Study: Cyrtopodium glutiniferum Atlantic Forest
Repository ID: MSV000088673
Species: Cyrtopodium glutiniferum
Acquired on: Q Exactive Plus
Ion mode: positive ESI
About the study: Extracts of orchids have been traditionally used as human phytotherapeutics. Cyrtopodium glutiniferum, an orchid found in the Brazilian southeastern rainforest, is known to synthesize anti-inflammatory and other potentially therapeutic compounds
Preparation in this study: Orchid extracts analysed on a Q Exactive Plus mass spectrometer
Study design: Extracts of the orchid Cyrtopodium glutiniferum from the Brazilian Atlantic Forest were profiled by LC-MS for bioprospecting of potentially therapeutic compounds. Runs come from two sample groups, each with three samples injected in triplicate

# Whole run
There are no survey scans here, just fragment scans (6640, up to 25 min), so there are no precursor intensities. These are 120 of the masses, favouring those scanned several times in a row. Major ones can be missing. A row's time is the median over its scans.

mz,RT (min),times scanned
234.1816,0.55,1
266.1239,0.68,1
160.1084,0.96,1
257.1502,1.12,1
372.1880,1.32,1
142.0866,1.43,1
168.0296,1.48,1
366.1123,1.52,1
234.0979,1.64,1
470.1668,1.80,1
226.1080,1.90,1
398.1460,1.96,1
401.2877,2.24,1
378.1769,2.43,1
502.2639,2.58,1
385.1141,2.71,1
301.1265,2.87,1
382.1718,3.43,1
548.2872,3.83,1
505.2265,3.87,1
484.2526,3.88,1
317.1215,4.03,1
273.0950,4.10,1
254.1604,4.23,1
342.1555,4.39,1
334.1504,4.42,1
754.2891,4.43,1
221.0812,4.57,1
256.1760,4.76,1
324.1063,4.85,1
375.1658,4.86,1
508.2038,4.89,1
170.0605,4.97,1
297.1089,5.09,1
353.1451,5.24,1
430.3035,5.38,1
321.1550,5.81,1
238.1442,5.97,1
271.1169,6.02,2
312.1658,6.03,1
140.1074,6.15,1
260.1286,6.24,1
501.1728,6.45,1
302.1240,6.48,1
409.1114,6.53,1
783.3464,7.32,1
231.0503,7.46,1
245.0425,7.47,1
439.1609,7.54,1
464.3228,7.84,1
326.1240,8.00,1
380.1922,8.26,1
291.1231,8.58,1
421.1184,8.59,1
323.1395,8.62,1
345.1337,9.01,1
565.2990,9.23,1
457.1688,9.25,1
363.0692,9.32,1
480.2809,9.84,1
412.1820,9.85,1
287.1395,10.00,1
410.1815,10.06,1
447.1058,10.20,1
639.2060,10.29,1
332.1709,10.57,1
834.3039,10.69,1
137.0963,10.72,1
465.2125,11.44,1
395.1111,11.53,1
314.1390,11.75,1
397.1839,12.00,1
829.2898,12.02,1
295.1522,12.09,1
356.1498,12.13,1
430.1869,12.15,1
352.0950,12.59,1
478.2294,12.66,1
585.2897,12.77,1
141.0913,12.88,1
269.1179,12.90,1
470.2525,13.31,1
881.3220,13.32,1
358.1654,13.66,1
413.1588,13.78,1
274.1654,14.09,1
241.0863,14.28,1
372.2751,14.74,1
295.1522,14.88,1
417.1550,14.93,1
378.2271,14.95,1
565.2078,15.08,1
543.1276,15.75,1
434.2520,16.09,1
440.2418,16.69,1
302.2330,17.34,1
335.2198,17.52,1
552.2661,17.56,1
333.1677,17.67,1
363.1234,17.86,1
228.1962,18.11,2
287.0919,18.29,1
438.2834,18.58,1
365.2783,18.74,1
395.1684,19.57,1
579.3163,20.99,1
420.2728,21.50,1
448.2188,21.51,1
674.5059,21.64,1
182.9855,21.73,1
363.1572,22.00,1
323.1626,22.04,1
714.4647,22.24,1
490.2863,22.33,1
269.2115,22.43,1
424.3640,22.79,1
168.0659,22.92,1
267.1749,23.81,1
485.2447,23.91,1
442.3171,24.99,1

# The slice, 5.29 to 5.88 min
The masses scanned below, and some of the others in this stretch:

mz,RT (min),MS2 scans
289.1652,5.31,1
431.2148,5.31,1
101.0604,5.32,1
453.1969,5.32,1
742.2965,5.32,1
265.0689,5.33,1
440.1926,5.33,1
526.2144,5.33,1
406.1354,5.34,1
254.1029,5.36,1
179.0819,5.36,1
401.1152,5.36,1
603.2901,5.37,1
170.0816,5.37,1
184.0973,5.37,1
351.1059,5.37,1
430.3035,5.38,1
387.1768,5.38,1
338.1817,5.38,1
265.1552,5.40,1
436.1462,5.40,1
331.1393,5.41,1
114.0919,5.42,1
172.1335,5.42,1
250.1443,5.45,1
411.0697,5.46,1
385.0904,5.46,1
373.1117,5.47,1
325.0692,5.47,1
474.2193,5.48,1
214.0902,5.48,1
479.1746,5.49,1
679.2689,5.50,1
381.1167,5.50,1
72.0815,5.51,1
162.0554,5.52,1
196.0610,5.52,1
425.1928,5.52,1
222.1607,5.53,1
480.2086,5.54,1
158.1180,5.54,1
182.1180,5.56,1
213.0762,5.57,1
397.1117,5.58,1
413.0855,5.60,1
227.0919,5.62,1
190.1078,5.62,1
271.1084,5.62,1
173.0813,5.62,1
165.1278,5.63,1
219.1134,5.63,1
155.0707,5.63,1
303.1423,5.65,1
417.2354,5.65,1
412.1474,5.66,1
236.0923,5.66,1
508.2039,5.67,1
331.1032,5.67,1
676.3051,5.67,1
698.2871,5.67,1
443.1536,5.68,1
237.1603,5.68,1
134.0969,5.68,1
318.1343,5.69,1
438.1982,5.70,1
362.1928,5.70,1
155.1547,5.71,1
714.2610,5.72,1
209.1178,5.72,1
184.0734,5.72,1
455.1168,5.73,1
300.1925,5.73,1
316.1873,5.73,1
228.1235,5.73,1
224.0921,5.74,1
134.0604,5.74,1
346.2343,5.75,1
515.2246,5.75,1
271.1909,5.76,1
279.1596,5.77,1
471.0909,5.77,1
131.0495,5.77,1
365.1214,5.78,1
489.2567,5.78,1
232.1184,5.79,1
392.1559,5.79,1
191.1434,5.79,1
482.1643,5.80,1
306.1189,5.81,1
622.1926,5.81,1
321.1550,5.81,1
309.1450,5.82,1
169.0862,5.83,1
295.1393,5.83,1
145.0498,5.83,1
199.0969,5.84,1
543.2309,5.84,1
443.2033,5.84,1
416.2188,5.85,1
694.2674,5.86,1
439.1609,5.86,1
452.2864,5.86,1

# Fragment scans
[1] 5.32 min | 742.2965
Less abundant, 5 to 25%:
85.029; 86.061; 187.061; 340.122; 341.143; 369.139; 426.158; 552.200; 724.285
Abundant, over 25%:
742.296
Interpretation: Ion C45H37FN7O3+; neutral C45H36FN7O3, RDBE 31; structure open.
Annotated peaks: 85.029: C4H5O2+; 86.061: C4H8NO+; 341.143: C18H18FN4O2+; 369.139: C24H19NO3+•; 426.158: C24H20N5O3+; 552.200: C37H27FNO3+; 724.285: C45H35FN7O2+ (H2O lost); 742.296: C45H37FN7O3+ precursor

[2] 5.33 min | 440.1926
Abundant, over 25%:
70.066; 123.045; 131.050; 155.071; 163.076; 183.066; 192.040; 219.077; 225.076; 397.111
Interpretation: The ion is C21H30NO9+.
Annotated peaks: 123.045: C7H7O2+; 131.050: C9H7O+; 155.071: C8H11O3+; 163.076: C10H11O2+; 183.066: C9H11O4+; 225.076: C11H13O5+

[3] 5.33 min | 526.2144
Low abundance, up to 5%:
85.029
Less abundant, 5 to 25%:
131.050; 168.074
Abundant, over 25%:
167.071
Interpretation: Ion C21H36NO14+, likely [M+NH4]+ of C21H32O14; structure open.
Annotated peaks: 85.029: C4H5O2+; 131.050: C9H7O+; 167.071: C9H11O3+

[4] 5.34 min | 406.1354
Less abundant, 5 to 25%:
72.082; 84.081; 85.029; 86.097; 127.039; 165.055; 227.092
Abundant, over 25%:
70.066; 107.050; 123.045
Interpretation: Ion formula probably C16H24NO11+.
Annotated peaks: 85.029: C4H5O2+; 107.050: C7H7O+; 123.045: C7H7O2+; 127.039: C6H7O3+; 165.055: C9H9O3+; 227.092: C11H15O5+

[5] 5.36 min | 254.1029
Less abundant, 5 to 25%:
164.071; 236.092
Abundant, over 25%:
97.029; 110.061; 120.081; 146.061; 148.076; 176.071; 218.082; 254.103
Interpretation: The ion is C12H16NO5+.
Annotated peaks: 97.029: C5H5O2+; 110.061: C6H8NO+; 120.081: C8H10N+; 146.061: C9H8NO+; 148.076: C9H10NO+; 164.071: C9H10NO2+ (C3H6O3 lost); 176.071: C10H10NO2+ (C2H6O3 lost); 218.082: C12H12NO3+ (2 H2O lost); 236.092: C12H14NO4+ (H2O lost); 254.103: C12H16NO5+ precursor

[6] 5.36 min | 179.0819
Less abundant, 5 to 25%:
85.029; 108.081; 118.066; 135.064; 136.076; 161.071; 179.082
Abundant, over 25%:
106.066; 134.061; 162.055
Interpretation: The ion is C9H11N2O2+.
Annotated peaks: 85.029: C4H5O2+ (C5H6N2 lost); 106.066: C7H8N+ (C2H3NO2 lost); 108.081: C7H10N+ (C2HNO2 lost); 118.066: C8H8N+ (CH3NO2 lost); 134.061: C8H8NO+ (CH3NO lost); 136.076: C8H10NO+ (HNCO lost); 161.071: C9H9N2O+ (H2O lost); 162.055: C9H8NO2+ (NH3 lost); 179.082: C9H11N2O2+ precursor

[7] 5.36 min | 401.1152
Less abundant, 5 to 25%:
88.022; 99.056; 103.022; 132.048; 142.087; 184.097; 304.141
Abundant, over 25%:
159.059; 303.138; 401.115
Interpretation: Ion C13H26N2O8PS+, likely [M+H]+ of C13H25N2O8PS; structure open. Class: Carboxylic acids and derivatives.
Structure candidates for C13H25N2O8PS [M+H]+, most likely first: 60% S-acetylphosphopantotheine, CC(=O)SCCNC(=O)CCNC(=O)C(O)C(C)(C)COP(=O)(O)O; 40% other
Annotated peaks: 88.022: C3H6NS+; 99.056: C4H7N2O+; 103.022: C4H7OS+; 132.048: C5H10NOS+; 142.087: C7H12NO2+; 159.059: C6H11N2OS+; 184.097: C9H14NO3+; 303.138: C13H23N2O4S+ (H3PO4 lost); 401.115: C13H26N2O8PS+ precursor

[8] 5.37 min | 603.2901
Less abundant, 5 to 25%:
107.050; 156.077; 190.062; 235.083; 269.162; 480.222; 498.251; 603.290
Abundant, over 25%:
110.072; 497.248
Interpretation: Ion C27H39N8O8+, likely [M+H]+ of C27H38N8O8; structure open. Class: Polypeptides.
Annotated peaks: 107.050: C7H7O+; 110.072: C5H8N3+; 156.077: C6H10N3O2+; 190.062: C9H8N3O2+; 480.222: C20H30N7O7+; 497.248: C20H33N8O7+; 603.290: C27H39N8O8+ precursor

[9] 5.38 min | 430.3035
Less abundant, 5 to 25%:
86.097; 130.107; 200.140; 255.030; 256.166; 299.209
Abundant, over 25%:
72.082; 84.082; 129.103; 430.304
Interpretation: Ion C20H40N5O5+, likely [M+H]+ of C20H39N5O5; structure open.
Annotated peaks: 72.082: C4H10N+; 84.082: C5H10N+; 86.097: C5H12N+; 129.103: C6H13N2O+; 200.140: C9H18N3O2+; 256.166: C12H22N3O3+; 299.209: C14H27N4O3+; 430.304: C20H40N5O5+ precursor

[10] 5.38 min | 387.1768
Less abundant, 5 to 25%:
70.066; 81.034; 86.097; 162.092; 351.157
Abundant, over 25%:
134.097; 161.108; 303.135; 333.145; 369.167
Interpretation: Ion formula probably C17H27N2O8+.
Annotated peaks: 70.066: C4H8N+; 81.034: C5H5O+; 86.097: C5H12N+; 134.097: C9H12N+; 161.108: C10H13N2+; 162.092: C10H12NO+; 303.135: C16H19N2O4+; 333.145: C17H21N2O5+ (3 H2O lost); 351.157: C17H23N2O6+ (2 H2O lost); 369.167: C17H25N2O7+ (H2O lost)

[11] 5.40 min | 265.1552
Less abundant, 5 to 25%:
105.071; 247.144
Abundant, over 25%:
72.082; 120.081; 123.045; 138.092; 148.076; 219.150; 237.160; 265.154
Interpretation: The ion is C14H21N2O3+.
Annotated peaks: 72.082: C4H10N+; 105.071: C8H9+; 120.081: C8H10N+; 123.045: C7H7O2+; 138.092: C8H12NO+; 148.076: C9H10NO+; 219.150: C13H19N2O+ (CH2O2 lost); 237.160: C13H21N2O2+ (CO lost); 265.154: C14H21N2O3+ precursor

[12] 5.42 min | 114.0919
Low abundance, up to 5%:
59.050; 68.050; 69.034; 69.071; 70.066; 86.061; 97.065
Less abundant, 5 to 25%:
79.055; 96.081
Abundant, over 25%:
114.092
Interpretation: Ion C6H12NO+, likely [M+H]+ of C6H11NO; structure open.
Structure candidates for C6H13NO2 [M+H-H2O]+, most likely first: 8% Aminocaproic acid, NCCCCCC(=O)O; 3% Leucine, CC(C)CC(N)C(=O)O; 89% other
Annotated peaks: 59.050: C3H7O+ (C3H5N lost); 68.050: C4H6N+ (C2H6O lost); 69.034: C4H5O+ (C2H7N lost); 69.071: C5H9+ (CH3NO lost); 70.066: C4H8N+ (C2H4O lost); 79.055: C6H7+ (H2O + NH3 lost); 86.061: C4H8NO+ (C2H4 lost); 96.081: C6H10N+ (H2O lost); 97.065: C6H9O+ (NH3 lost); 114.092: C6H12NO+ precursor

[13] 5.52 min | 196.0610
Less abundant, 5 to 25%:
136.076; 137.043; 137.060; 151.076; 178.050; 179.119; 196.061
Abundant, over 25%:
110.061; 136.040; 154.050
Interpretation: Ion C9H10NO4+, likely [M+H]+ of C9H9NO4; structure open. Class: Benzene and substituted derivatives.
Structure candidates for C9H9NO4 [M+H]+, most likely first: 16% 3-Acetamido-4-hydroxybenzoic acid, CC(=O)Nc1cc(C(=O)O)ccc1O; 4% 4-acetamido-3-hydroxybenzoic acid, CC(=O)Nc1ccc(C(=O)O)cc1O; 80% other
Annotated peaks: 110.061: C6H8NO+ (C3H2O3 lost); 136.040: C7H6NO2+ (C2H4O2 lost); 137.060: C8H9O2+ (CHNO2 lost); 154.050: C7H8NO3+ (C2H2O lost); 178.050: C9H8NO3+ (H2O lost); 196.061: C9H10NO4+ precursor

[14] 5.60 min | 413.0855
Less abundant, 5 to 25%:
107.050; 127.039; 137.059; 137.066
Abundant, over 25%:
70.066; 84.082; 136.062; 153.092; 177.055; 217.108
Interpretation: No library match. Formula: undetermined. By mass alone: 136.062 C5H6N5+, 127.039 C6H7O3+, 107.050 C7H7O+, 84.082 C5H10N+.

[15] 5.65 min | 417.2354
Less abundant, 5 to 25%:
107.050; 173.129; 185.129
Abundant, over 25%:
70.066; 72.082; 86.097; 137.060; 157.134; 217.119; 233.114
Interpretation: Ion C18H33N4O7+, likely [M+H]+ of C18H32N4O7; structure open. This scan alone may not settle the call.
Structure candidates for C18H32N4O7 [M+H]+, most likely first: 12% CC(C)C(N)C(=O)NC(C(=O)N1CCCC1C(=O)NC(C(=O)O)C(C)O)C(C)O (in silico); 88% other
Annotated peaks: 70.066: C4H8N+; 72.082: C4H10N+; 86.097: C5H12N+; 107.050: C7H7O+; 137.060: C8H9O2+; 157.134: C8H17N2O+; 173.129: C8H17N2O2+; 185.129: C9H17N2O2+; 217.119: C9H17N2O4+; 233.114: C9H17N2O5+

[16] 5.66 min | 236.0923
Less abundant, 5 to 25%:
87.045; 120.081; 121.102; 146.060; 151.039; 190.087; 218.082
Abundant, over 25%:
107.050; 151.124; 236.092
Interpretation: Ion C12H14NO4+, likely [M+H]+ of C12H13NO4; structure open.
Annotated peaks: 87.045: C4H7O2+; 107.050: C7H7O+; 120.081: C8H10N+; 121.102: C9H13+; 146.060: C9H8NO+ (C3H6O3 lost); 151.039: C8H7O3+ (C4H7NO lost); 190.087: C11H12NO2+ (CH2O2 lost); 218.082: C12H12NO3+ (H2O lost); 236.092: C12H14NO4+ precursor

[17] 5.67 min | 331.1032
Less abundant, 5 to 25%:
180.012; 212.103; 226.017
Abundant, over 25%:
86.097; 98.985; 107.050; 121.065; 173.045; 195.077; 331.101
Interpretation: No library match. Formula: undetermined. By mass alone: 173.045 C7H9O5+, 121.065 C8H9O+, 107.050 C7H7O+, 86.097 C5H12N+.

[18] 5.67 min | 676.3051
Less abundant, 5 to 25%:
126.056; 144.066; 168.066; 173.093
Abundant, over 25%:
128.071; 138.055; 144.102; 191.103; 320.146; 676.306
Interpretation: Ion C28H46N5O14+, likely [M+H]+ of C28H45N5O14; structure open.
Structure candidates for C28H45N5O14 [M+H]+, most likely first: 12% CC(=O)NC1C2OCC(O2)C(O)C1OC(C)C(=O)NC(C(=O)NC(CCC(=O)NC(CCCC(N)C(=O)O)C(=O)O)C(=O)O)C(C)C (in silico); 88% other
Annotated peaks: 126.056: C6H8NO2+; 128.071: C6H10NO2+; 138.055: C7H8NO2+; 144.066: C6H10NO3+; 144.102: C7H14NO2+; 168.066: C8H10NO3+; 173.093: C7H13N2O3+; 191.103: C7H15N2O4+; 320.146: C12H22N3O7+; 676.306: C28H46N5O14+ precursor

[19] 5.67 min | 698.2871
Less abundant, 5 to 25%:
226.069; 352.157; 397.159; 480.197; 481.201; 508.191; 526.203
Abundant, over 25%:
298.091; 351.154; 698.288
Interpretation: Appears at about the same time as scan 18, and together they fit one molecule, C28H45N5O14, as [M+H]+ there and [M+Na]+ here. So this ion is probably C28H45N5NaO14+.
Annotated peaks: 226.069: C8H13NNaO5+; 298.091: C11H17NNaO7+; 698.288: C28H45N5NaO14+ precursor

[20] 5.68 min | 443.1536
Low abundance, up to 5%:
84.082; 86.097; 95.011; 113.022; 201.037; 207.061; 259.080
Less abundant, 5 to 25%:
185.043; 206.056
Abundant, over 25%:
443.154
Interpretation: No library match. Formula: undetermined. By mass alone: 86.097 C5H12N+, 84.082 C5H10N+.

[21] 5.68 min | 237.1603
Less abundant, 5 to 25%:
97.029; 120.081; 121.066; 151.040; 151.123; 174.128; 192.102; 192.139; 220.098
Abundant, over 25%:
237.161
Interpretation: Ion formula probably C13H21N2O2+.
Annotated peaks: 97.029: C5H5O2+; 120.081: C8H10N+; 121.066: C8H9O+; 151.123: C9H15N2+ (C4H6O2 lost); 174.128: C12H16N+ (CH5NO2 lost); 192.102: C11H14NO2+ (C2H7N lost); 192.139: C12H18NO+ (CH3NO lost); 237.161: C13H21N2O2+ precursor

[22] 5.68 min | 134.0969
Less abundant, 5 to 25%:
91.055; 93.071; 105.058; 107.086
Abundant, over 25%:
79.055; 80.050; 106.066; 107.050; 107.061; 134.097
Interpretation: The ion is C9H12N+.
Annotated peaks: 79.055: C6H7+ (C3H5N lost); 80.050: C5H6N+ (C4H6 lost); 91.055: C7H7+ (C2H5N lost); 93.071: C7H9+ (C2H3N lost); 106.066: C7H8N+ (C2H4 lost); 107.086: C8H11+ (HCN lost); 134.097: C9H12N+ precursor

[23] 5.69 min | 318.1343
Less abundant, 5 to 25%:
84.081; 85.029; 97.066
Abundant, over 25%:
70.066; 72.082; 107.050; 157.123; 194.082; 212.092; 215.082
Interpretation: Ion formula probably C17H20NO5+.
Annotated peaks: 70.066: C4H8N+; 72.082: C4H10N+; 84.081: C5H10N+; 85.029: C4H5O2+; 97.066: C6H9O+; 107.050: C7H7O+; 194.082: C10H12NO3+; 212.092: C10H14NO4+

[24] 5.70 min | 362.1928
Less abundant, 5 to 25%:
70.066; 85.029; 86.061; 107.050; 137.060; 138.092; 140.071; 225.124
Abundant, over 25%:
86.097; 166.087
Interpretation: Ion formula probably C15H28N3O7+. The call may need more than this one scan.
Structure candidates for C15H27N3O7 [M+H]+, most likely first: 27% Ile-Glu-Thr, CCC(C)C(N)C(=O)NC(CCC(=O)O)C(=O)NC(C(=O)O)C(C)O; 4% Leu-Glu-Thr, CC(C)CC(N)C(=O)NC(CCC(=O)O)C(=O)NC(C(=O)O)C(C)O; 69% other
Annotated peaks: 70.066: C4H8N+; 85.029: C4H5O2+; 86.061: C4H8NO+; 86.097: C5H12N+; 107.050: C7H7O+; 137.060: C8H9O2+; 138.092: C8H12NO+; 140.071: C7H10NO2+; 166.087: C9H12NO2+; 225.124: C11H17N2O3+

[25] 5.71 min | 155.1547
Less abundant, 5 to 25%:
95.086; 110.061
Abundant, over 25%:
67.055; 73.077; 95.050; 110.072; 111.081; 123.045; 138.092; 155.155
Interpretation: Ion formula probably C9H19N2+. The call may need more than this one scan. Some main peaks are unassigned, so the spectrum may be mixed.

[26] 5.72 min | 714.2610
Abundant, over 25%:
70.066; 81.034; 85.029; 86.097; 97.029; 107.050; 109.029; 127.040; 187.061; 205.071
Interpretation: Elutes with scan 18, and the two masses fit one molecule, C28H45N5O14, as [M+H]+ there and [M+K]+ here. That would make the ion C28H45KN5O14+.
Annotated peaks: 70.066: C4H8N+; 81.034: C5H5O+; 85.029: C4H5O2+; 86.097: C5H12N+; 97.029: C5H5O2+; 107.050: C7H7O+; 109.029: C6H5O2+; 127.040: C6H7O3+

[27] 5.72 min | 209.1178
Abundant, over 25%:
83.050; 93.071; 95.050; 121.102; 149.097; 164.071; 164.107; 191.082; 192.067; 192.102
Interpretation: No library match. Formula: undetermined. Precursor loses C2H4O2 to 149.097. By mass alone: 149.097 C10H13O+, 121.102 C9H13+, 95.050 C6H7O+, 93.071 C7H9+, 83.050 C5H7O+.

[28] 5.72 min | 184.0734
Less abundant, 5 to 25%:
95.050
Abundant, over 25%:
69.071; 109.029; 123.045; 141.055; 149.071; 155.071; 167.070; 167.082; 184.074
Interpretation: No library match. Formula: undetermined. By mass alone: 155.071 C8H11O3+, 141.055 C7H9O3+, 123.045 C7H7O2+, 109.029 C6H5O2+, 95.050 C6H7O+.

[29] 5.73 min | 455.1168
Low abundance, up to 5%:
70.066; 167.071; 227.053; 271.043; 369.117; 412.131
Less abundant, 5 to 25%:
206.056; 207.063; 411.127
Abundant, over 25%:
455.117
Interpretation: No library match. Formula: undetermined. Precursor loses CO2 to 411.127, C3H2O3 to 369.117. By mass alone: 70.066 C4H8N+.

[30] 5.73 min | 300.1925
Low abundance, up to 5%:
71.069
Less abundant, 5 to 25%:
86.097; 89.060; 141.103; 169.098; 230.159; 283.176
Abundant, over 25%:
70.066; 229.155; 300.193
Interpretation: Tentatively Ala-Pro-Ile, CCC(C)C(NC(=O)C1CCCN1C(=O)C(C)N)C(=O)O or a related isomer (C14H25N3O4, [M+H]+).
Structure candidates for C14H25N3O4 [M+H]+, most likely first: 48% Ala-Pro-Ile, CCC(C)C(NC(=O)C1CCCN1C(=O)C(C)N)C(=O)O; 12% Ala-Pro-Leu, CC(C)CC(NC(=O)C1CCCN1C(=O)C(C)N)C(=O)O; 40% other
Annotated peaks: 70.066: C4H8N+; 86.097: C5H12N+; 141.103: C7H13N2O+; 169.098: C8H13N2O2+; 229.155: C11H21N2O3+ (C3H5NO lost); 300.193: C14H26N3O4+ precursor

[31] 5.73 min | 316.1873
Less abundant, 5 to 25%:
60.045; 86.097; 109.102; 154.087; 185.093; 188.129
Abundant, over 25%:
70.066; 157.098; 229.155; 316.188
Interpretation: Tentatively Ser-Pro-Ile, CCC(C)C(NC(=O)C1CCCN1C(=O)C(N)CO)C(=O)O or a related isomer (C14H25N3O5, [M+H]+).
Annotated peaks: 60.045: C2H6NO+; 70.066: C4H8N+; 86.097: C5H12N+; 109.102: C8H13+; 154.087: C8H12NO2+; 157.098: C7H13N2O2+; 185.093: C8H13N2O3+; 188.129: C9H18NO3+; 229.155: C11H21N2O3+ (C3H5NO2 lost); 316.188: C14H26N3O5+ precursor

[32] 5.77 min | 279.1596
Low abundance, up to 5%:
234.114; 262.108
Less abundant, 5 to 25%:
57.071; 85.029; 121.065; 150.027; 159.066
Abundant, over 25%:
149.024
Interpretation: Ion C16H23O4+, likely [M+H]+ of C16H22O4; structure open.
Annotated peaks: 57.071: C4H9+; 85.029: C4H5O2+; 121.065: C8H9O+; 149.024: C8H5O3+; 159.066: C7H11O4+

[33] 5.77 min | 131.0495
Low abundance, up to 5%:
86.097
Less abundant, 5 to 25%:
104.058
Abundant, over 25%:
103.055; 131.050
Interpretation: The ion is C9H7O+.
Annotated peaks: 103.055: C8H7+ (CO lost); 131.050: C9H7O+ precursor

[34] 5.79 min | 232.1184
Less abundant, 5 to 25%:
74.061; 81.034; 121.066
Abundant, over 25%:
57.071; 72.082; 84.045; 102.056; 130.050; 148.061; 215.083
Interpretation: Ion C10H18NO5+, likely [M+H]+ of C10H17NO5; structure open.
Annotated peaks: 57.071: C4H9+; 72.082: C4H10N+; 74.061: C3H8NO+; 81.034: C5H5O+; 84.045: C4H6NO+; 102.056: C4H8NO2+; 121.066: C8H9O+; 130.050: C5H8NO3+; 148.061: C5H10NO4+ (C5H8O lost)

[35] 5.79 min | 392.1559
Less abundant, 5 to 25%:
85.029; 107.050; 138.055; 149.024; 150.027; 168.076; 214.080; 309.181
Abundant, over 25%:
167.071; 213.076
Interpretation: The ion is C16H26NO10+.
Annotated peaks: 85.029: C4H5O2+; 107.050: C7H7O+; 149.024: C8H5O3+; 167.071: C9H11O3+; 213.076: C10H13O5+

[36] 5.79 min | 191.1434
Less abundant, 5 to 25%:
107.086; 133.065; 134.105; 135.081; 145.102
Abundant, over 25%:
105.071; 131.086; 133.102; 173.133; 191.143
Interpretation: The ion is C13H19O+.
Annotated peaks: 105.071: C8H9+ (C5H10O lost); 107.086: C8H11+ (C5H8O lost); 131.086: C10H11+ (C3H8O lost); 133.065: C9H9O+ (C4H10 lost); 133.102: C10H13+ (C3H6O lost); 135.081: C9H11O+ (C4H8 lost); 145.102: C11H13+ (C2H6O lost); 173.133: C13H17+ (H2O lost); 191.143: C13H19O+ precursor

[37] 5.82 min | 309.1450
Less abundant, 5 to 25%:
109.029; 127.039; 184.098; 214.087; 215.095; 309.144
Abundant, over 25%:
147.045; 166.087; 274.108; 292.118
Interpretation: Ion formula probably C15H21N2O5+.
Annotated peaks: 109.029: C6H5O2+; 127.039: C6H7O3+; 147.045: C9H7O2+; 166.087: C9H12NO2+; 184.098: C9H14NO3+; 214.087: C13H12NO2+; 215.095: C13H13NO2+•; 274.108: C15H16NO4+ (H2O + NH3 lost); 309.144: C15H21N2O5+ precursor

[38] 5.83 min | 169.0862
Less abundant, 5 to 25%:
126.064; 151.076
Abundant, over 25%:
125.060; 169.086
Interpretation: The ion is C9H13O3+.
Annotated peaks: 125.060: C7H9O2+ (C2H4O lost); 151.076: C9H11O2+ (H2O lost); 169.086: C9H13O3+ precursor

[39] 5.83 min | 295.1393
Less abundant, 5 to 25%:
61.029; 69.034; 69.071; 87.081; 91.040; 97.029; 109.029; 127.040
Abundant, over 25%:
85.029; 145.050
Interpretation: Ion C12H23O8+, likely [M+H]+ of C12H22O8; structure open.
Annotated peaks: 61.029: C2H5O2+; 69.034: C4H5O+; 69.071: C5H9+; 85.029: C4H5O2+; 87.081: C5H11O+; 91.040: C3H7O3+; 97.029: C5H5O2+; 109.029: C6H5O2+; 127.040: C6H7O3+; 145.050: C6H9O4+

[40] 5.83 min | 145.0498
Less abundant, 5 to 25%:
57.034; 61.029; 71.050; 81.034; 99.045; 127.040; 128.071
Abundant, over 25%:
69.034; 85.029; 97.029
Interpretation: The ion is C6H9O4+.
Annotated peaks: 57.034: C3H5O+ (C3H4O3 lost); 61.029: C2H5O2+ (C4H4O2 lost); 69.034: C4H5O+ (C2H4O3 lost); 71.050: C4H7O+ (C2H2O3 lost); 81.034: C5H5O+ (CH2O2 + H2O lost); 85.029: C4H5O2+ (C2H4O2 lost); 97.029: C5H5O2+ (CH4O2 lost); 99.045: C5H7O2+ (CH2O2 lost); 127.040: C6H7O3+ (H2O lost)

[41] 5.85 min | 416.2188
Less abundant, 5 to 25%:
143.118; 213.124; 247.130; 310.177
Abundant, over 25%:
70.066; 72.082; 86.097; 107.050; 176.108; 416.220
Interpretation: Ion C22H30N3O5+, likely [M+H]+ of C22H29N3O5; structure open.
Annotated peaks: 70.066: C4H8N+; 72.082: C4H10N+; 86.097: C5H12N+; 107.050: C7H7O+; 143.118: C7H15N2O+; 176.108: C11H14NO+; 213.124: C10H17N2O3+; 247.130: C10H19N2O5+; 310.177: C15H24N3O4+; 416.220: C22H30N3O5+ precursor

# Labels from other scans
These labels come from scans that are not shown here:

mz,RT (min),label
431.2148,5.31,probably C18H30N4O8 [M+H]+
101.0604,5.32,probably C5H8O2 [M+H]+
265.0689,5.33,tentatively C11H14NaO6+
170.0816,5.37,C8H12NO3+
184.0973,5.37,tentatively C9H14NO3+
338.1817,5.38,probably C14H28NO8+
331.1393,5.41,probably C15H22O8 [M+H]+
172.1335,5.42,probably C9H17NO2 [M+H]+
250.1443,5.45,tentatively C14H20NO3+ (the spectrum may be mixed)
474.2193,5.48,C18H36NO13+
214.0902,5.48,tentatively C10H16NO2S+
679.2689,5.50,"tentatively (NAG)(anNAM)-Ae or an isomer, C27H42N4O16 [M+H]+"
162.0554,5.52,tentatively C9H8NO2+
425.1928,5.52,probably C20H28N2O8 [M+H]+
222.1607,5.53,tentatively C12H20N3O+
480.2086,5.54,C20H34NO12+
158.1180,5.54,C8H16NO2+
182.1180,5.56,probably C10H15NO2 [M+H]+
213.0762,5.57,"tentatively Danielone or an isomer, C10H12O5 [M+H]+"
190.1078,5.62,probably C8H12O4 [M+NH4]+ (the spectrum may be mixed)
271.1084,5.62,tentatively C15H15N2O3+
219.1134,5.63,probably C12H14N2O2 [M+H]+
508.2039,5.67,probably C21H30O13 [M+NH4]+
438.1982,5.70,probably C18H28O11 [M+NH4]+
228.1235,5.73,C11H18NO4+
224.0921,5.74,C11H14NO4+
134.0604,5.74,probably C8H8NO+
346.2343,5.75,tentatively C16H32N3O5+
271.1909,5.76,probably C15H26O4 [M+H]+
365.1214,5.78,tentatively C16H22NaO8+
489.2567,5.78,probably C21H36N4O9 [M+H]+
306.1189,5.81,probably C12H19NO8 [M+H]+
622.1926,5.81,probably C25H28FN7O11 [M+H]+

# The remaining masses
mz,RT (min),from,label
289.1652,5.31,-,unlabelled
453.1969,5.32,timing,probably [M+Na]+ of the molecule that gives 431.2148 (C18H30N4O8)
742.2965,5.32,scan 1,C45H37FN7O3+
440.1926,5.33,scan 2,C21H30NO9+
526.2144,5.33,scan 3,probably C21H32O14 [M+NH4]+
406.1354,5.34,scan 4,tentatively C16H24NO11+
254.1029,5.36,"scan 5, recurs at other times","C12H16NO5+ (perhaps background, or a peak's tail)"
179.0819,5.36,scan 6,C9H11N2O2+
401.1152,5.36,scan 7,probably C13H25N2O8PS [M+H]+
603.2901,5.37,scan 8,probably C27H38N8O8 [M+H]+
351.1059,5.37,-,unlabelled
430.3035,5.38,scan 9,probably C20H39N5O5 [M+H]+
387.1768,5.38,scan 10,tentatively C17H27N2O8+
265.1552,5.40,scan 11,C14H21N2O3+
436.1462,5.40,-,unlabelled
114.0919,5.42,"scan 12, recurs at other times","probably C6H11NO [M+H]+ (perhaps background, or a peak's tail)"
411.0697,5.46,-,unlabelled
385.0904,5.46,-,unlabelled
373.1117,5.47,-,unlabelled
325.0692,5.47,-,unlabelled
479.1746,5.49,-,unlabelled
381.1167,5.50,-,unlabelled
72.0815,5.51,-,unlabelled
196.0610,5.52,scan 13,probably C9H9NO4 [M+H]+
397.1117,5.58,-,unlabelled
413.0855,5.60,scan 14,unlabelled
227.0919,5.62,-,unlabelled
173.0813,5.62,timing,probably [M+H]+ of the molecule that gives 190.1078 (C8H12O4)
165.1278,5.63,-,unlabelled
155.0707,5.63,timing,probably [M+H-H2O]+ of the molecule that gives 190.1078 (C8H12O4)
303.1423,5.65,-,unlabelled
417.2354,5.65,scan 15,probably C18H32N4O7 [M+H]+
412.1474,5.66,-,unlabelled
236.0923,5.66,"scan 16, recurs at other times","probably C12H13NO4 [M+H]+ (perhaps background, or a peak's tail)"
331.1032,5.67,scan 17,unlabelled
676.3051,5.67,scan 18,probably C28H45N5O14 [M+H]+
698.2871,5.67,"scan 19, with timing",probably [M+Na]+ of the molecule that gives 676.3051 (C28H45N5O14)
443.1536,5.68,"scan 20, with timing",probably [M+Na]+ of the molecule that gives 438.1982 (C18H28O11)
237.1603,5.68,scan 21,tentatively C13H21N2O2+
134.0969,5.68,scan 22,C9H12N+
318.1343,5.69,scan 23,tentatively C17H20NO5+
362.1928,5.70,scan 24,tentatively C15H28N3O7+
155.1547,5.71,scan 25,tentatively C9H19N2+ (the spectrum may be mixed)
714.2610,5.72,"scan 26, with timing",probably [M+K]+ of the molecule that gives 676.3051 (C28H45N5O14)
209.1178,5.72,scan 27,unlabelled
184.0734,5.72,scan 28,unlabelled
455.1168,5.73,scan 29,unlabelled
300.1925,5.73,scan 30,"tentatively Ala-Pro-Ile or an isomer, C14H25N3O4 [M+H]+"
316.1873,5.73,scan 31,"tentatively Ser-Pro-Ile or an isomer, C14H25N3O5 [M+H]+"
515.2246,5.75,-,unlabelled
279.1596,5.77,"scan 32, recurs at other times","probably C16H22O4 [M+H]+ (perhaps background, or a peak's tail)"
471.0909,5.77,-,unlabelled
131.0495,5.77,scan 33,C9H7O+
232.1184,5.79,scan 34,probably C10H17NO5 [M+H]+
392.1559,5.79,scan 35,C16H26NO10+
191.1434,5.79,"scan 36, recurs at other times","C13H19O+ (perhaps background, or a peak's tail)"
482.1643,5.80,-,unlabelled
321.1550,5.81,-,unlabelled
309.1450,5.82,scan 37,tentatively C15H21N2O5+
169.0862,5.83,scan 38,C9H13O3+
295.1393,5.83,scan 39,probably C12H22O8 [M+H]+
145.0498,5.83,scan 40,C6H9O4+
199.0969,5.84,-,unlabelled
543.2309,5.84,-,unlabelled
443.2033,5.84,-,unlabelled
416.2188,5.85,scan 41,probably C22H29N3O5 [M+H]+
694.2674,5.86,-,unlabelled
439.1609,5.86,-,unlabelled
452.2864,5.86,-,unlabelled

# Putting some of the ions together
- At 5.31 min, 2 masses probably come from one molecule, C18H30N4O8: 431.2148 [M+H]+ and 453.1969 [M+Na]+.
- At 5.62 min, 3 masses probably come from one molecule, C8H12O4: 190.1078 [M+NH4]+, 173.0813 [M+H]+ and 155.0707 [M+H-H2O]+.
- At 5.67 min, 3 masses probably come from one molecule, C28H45N5O14: 676.3051 [M+H]+, 698.2871 [M+Na]+ and 714.2610 [M+K]+.
- At 5.70 min, 2 masses probably come from one molecule, C18H28O11: 438.1982 [M+NH4]+ and 443.1536 [M+Na]+.